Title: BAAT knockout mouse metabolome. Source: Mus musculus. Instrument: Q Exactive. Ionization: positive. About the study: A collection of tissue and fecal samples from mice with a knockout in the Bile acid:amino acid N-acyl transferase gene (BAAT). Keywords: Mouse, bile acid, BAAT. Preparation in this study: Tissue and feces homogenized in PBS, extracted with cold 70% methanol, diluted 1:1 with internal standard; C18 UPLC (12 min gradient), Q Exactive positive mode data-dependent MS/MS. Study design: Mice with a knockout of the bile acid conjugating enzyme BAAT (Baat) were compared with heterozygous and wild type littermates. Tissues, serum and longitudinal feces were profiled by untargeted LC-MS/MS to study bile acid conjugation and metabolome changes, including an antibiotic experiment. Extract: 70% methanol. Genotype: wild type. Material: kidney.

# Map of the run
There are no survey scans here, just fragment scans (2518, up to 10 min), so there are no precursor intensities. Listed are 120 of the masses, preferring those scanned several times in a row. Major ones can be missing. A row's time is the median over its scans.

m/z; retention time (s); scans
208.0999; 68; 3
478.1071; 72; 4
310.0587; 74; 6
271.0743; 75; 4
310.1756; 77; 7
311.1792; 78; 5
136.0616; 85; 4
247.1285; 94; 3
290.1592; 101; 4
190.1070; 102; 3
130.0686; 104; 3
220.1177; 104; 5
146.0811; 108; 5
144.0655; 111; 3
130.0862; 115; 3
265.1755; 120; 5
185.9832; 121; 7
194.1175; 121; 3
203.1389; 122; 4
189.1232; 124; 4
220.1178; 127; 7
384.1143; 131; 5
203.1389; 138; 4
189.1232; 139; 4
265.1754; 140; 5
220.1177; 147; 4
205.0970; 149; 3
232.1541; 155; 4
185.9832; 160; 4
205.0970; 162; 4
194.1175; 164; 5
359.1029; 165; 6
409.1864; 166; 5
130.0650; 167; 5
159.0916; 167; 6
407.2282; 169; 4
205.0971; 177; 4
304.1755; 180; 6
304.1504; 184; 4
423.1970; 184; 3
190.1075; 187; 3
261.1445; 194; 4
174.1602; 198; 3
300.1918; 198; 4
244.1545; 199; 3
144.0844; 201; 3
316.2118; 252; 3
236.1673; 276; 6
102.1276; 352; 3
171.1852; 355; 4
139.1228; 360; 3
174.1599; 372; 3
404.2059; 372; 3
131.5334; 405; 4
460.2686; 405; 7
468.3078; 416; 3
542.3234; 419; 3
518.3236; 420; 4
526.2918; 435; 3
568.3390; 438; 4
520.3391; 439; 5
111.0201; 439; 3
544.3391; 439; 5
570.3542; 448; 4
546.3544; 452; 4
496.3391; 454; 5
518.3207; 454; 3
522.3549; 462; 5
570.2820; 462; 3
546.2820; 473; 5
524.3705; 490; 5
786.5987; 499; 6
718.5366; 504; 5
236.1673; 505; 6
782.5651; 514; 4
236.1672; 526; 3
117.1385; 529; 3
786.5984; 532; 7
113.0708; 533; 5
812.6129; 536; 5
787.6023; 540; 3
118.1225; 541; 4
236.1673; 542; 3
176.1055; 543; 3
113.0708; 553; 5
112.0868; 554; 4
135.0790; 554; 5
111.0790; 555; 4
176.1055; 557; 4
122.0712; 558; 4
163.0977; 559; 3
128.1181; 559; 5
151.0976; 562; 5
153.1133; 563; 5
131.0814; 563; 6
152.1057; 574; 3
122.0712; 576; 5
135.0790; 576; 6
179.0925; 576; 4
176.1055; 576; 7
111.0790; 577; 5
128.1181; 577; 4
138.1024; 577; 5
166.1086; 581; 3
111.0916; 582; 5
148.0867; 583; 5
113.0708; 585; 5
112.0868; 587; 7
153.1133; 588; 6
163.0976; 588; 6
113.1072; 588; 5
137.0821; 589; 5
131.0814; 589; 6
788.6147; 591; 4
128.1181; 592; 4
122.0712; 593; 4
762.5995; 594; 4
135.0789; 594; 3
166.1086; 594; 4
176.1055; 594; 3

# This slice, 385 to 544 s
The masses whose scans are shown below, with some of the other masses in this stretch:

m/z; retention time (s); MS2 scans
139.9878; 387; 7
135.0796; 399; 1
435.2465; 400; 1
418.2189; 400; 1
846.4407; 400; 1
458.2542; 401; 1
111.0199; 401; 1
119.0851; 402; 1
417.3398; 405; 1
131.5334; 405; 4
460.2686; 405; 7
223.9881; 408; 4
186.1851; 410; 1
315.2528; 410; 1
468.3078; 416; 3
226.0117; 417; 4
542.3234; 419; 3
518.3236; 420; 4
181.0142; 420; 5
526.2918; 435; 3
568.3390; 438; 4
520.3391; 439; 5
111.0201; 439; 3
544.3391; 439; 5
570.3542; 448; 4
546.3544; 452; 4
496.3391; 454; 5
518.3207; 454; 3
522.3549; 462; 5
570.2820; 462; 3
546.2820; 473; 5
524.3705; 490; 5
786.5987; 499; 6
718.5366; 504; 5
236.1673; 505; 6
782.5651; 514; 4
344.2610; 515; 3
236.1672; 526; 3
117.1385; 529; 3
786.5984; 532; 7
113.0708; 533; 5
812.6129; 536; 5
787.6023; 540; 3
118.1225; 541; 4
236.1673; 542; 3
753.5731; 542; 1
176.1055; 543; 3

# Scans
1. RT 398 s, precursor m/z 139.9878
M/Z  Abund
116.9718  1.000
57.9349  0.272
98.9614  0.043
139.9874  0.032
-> Likely inorganic or metal-containing ion. Estimated probability 0.80.

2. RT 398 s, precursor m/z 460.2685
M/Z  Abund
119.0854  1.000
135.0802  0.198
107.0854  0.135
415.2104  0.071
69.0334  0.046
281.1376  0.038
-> Tentative composition C26H38NO6+. This scan alone may not settle the call. Estimated probability 0.70.

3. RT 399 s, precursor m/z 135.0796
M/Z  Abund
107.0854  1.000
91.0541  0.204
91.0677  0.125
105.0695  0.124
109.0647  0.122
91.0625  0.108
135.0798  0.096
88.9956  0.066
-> Precursor loses CO to 107.0854, CH2O to 105.0695. Likely formula C9H10O ([M+H]+, ion C9H11O+). Estimated probability 0.86. Class: Benzene and substituted derivatives.
Chance of each structure for C9H10O [M+H]+:
  3,4-Dimethylbenzaldehyde, Cc1ccc(C=O)cc1C, p=15%
  2,4-Dimethylbenzaldehyde, Cc1ccc(C=O)c(C)c1, p=7%
  3,5-Dimethylbenzaldehyde, Cc1cc(C)cc(C=O)c1, p=4%
  something else, p=74%

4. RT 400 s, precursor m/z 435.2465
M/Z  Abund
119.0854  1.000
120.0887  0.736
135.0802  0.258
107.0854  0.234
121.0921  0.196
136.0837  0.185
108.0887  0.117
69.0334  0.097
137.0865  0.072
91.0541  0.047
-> Fragments with one fitting formula: 135.0802 C9H11O+, 119.0854 C9H11+, 107.0854 C8H11+, 69.0334 C4H5O+. No confident formula. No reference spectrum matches.

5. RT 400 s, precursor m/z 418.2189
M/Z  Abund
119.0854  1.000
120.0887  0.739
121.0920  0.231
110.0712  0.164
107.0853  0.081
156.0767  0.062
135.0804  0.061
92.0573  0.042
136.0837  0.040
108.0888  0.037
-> Fragments with one fitting formula: 156.0767 C6H10N3O2+, 135.0804 C9H11O+, 119.0854 C9H11+, 110.0712 C5H8N3+, 107.0853 C8H11+. Possible markers: 110.0712 (histidine immonium). Ranked ion formulas (unconfirmed): C19H36N3O3S2+, score 0.12. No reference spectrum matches.

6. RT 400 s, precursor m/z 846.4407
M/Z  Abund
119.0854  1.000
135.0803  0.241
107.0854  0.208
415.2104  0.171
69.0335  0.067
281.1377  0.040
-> Tentatively Eplerenone, COC(=O)C1CC2=CC(=O)CCC2(C)C23OC2CC2(C)C(CCC24CCC(=O)O4)C13 or a related isomer (C24H30O6, [2M+NH4]+). Estimated probability 0.53. Class: Steroids and steroid derivatives. Another ion of the same compound would help confirm this.

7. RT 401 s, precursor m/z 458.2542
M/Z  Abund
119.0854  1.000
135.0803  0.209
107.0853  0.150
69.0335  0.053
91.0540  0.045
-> Fragments with one fitting formula: 135.0803 C9H11O+, 119.0854 C9H11+, 107.0853 C8H11+, 69.0335 C4H5O+. Ranked ion formulas (unconfirmed): C26H36NO6+, score 0.23. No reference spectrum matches.

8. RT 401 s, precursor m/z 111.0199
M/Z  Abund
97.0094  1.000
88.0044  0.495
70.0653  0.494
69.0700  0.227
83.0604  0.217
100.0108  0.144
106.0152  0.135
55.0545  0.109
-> No confident formula. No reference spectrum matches.

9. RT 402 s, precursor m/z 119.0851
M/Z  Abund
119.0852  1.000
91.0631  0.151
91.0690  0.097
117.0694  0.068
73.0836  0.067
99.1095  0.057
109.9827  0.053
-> Tentative composition C9H11+.

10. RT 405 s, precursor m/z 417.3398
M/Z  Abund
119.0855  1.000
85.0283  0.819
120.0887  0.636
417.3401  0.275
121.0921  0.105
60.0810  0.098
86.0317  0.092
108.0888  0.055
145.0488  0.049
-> Ion formula C23H46NO5+; adduct and structure open. Estimated probability 0.96. Class: Fatty Acyls. The selected precursor is its M+1 isotope peak.

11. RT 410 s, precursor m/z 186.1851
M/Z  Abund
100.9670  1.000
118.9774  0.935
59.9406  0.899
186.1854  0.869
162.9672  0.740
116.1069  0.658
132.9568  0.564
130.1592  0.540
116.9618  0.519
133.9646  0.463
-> Likely formula C11H23NO ([M+H]+, ion C11H24NO+). Much of the strong signal is not assigned to this ion.

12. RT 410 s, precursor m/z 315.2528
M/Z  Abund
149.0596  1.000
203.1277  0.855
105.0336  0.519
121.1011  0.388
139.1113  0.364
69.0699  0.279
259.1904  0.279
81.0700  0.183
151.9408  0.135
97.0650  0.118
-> Precursor loses C4H8 to 259.1904. Fragments: 203.1277 C10H19O4+, 105.0336 C7H5O+. [M+H]+ of C18H34O4, probably Dibutyl sebacate, CCCCOC(=O)CCCCCCCCC(=O)OCCCC. Estimated probability 0.85. Class: Fatty Acyls.
Chance of each structure for C18H34O4 [M+H]+:
  Dibutyl sebacate, CCCCOC(=O)CCCCCCCCC(=O)OCCCC, p=85%
  1-O-butyl 10-O-(2-methylpropyl) decanedioate, CCCCOC(=O)CCCCCCCCC(=O)OCC(C)C, p=4%
  something else, p=11%

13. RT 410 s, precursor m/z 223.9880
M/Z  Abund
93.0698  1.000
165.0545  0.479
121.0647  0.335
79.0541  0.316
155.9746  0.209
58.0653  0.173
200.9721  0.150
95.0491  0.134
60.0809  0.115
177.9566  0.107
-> Likely inorganic or metal-containing ion. This scan alone may not settle the call. Estimated probability 0.78.

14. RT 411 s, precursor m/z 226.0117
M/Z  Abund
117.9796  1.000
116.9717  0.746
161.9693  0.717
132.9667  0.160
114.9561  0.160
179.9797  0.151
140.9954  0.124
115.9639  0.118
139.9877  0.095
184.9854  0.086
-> Likely inorganic or metal-containing ion. Estimated probability 0.80.

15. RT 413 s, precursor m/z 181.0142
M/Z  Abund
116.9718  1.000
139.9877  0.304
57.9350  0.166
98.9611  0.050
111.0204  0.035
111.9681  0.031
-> Likely inorganic or metal-containing ion. Estimated probability 0.80.

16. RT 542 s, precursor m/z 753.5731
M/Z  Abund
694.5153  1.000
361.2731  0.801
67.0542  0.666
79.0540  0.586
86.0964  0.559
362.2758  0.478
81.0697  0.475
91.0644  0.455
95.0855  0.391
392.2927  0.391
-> Fragments with one fitting formula: 95.0855 C7H11+, 86.0964 C5H12N+, 81.0697 C6H9+, 79.0540 C6H7+, 67.0542 C5H7+. Possible markers: 86.0964 (leucine or isoleucine immonium). No confident formula. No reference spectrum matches.

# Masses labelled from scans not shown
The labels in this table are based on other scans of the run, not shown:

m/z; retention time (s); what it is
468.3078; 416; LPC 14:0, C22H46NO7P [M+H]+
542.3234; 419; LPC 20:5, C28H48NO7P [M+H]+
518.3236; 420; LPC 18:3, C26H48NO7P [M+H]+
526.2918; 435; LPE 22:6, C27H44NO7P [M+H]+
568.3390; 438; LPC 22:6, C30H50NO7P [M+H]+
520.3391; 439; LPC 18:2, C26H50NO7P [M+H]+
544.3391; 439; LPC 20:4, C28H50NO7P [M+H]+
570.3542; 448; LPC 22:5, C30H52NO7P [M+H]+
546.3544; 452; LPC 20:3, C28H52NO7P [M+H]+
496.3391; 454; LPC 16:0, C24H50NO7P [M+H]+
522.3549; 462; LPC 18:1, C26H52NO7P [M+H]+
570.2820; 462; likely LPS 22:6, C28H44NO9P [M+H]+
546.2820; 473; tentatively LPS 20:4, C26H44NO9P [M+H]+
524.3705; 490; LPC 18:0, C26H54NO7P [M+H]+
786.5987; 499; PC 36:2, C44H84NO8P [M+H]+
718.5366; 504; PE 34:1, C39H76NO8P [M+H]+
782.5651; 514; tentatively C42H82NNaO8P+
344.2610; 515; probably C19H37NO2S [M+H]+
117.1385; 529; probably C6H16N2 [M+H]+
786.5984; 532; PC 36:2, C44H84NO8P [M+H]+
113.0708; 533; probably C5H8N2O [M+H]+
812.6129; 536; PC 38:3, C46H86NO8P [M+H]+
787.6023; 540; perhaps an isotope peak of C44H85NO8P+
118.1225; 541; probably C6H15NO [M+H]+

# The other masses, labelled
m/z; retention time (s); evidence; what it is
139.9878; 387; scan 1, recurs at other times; probably an inorganic or metal-containing ion (perhaps background, or a peak's tail)
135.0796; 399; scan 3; probably C9H10O [M+H]+
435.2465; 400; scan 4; not assigned
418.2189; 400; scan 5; not assigned
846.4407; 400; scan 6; tentatively Eplerenone or an isomer, C24H30O6 [2M+NH4]+
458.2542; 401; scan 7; not assigned
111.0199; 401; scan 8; not assigned
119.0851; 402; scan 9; tentatively C9H11+
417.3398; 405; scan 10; perhaps an isotope peak of C23H46NO5+
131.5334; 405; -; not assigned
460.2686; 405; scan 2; tentatively C26H38NO6+
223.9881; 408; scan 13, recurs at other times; probably an inorganic or metal-containing ion (perhaps background, or a peak's tail)
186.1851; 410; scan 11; probably C11H23NO [M+H]+ (the spectrum may be mixed)
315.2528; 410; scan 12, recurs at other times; likely Dibutyl sebacate, C18H34O4 [M+H]+, usually a lab contaminant (perhaps background, or a peak's tail)
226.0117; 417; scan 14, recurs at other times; probably an inorganic or metal-containing ion (perhaps background, or a peak's tail)
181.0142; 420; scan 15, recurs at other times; probably an inorganic or metal-containing ion (perhaps background, or a peak's tail)
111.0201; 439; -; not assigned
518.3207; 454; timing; probably [M+Na]+ of the molecule that gives 496.3391 (LPC 16:0)
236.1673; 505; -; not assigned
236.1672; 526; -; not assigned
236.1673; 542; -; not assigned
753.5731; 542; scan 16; not assigned
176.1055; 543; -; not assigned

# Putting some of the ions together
- At 454 s, 2 masses probably come from one molecule, LPC 16:0 (C24H50NO7P): 496.3391 [M+H]+ and 518.3207 [M+Na]+.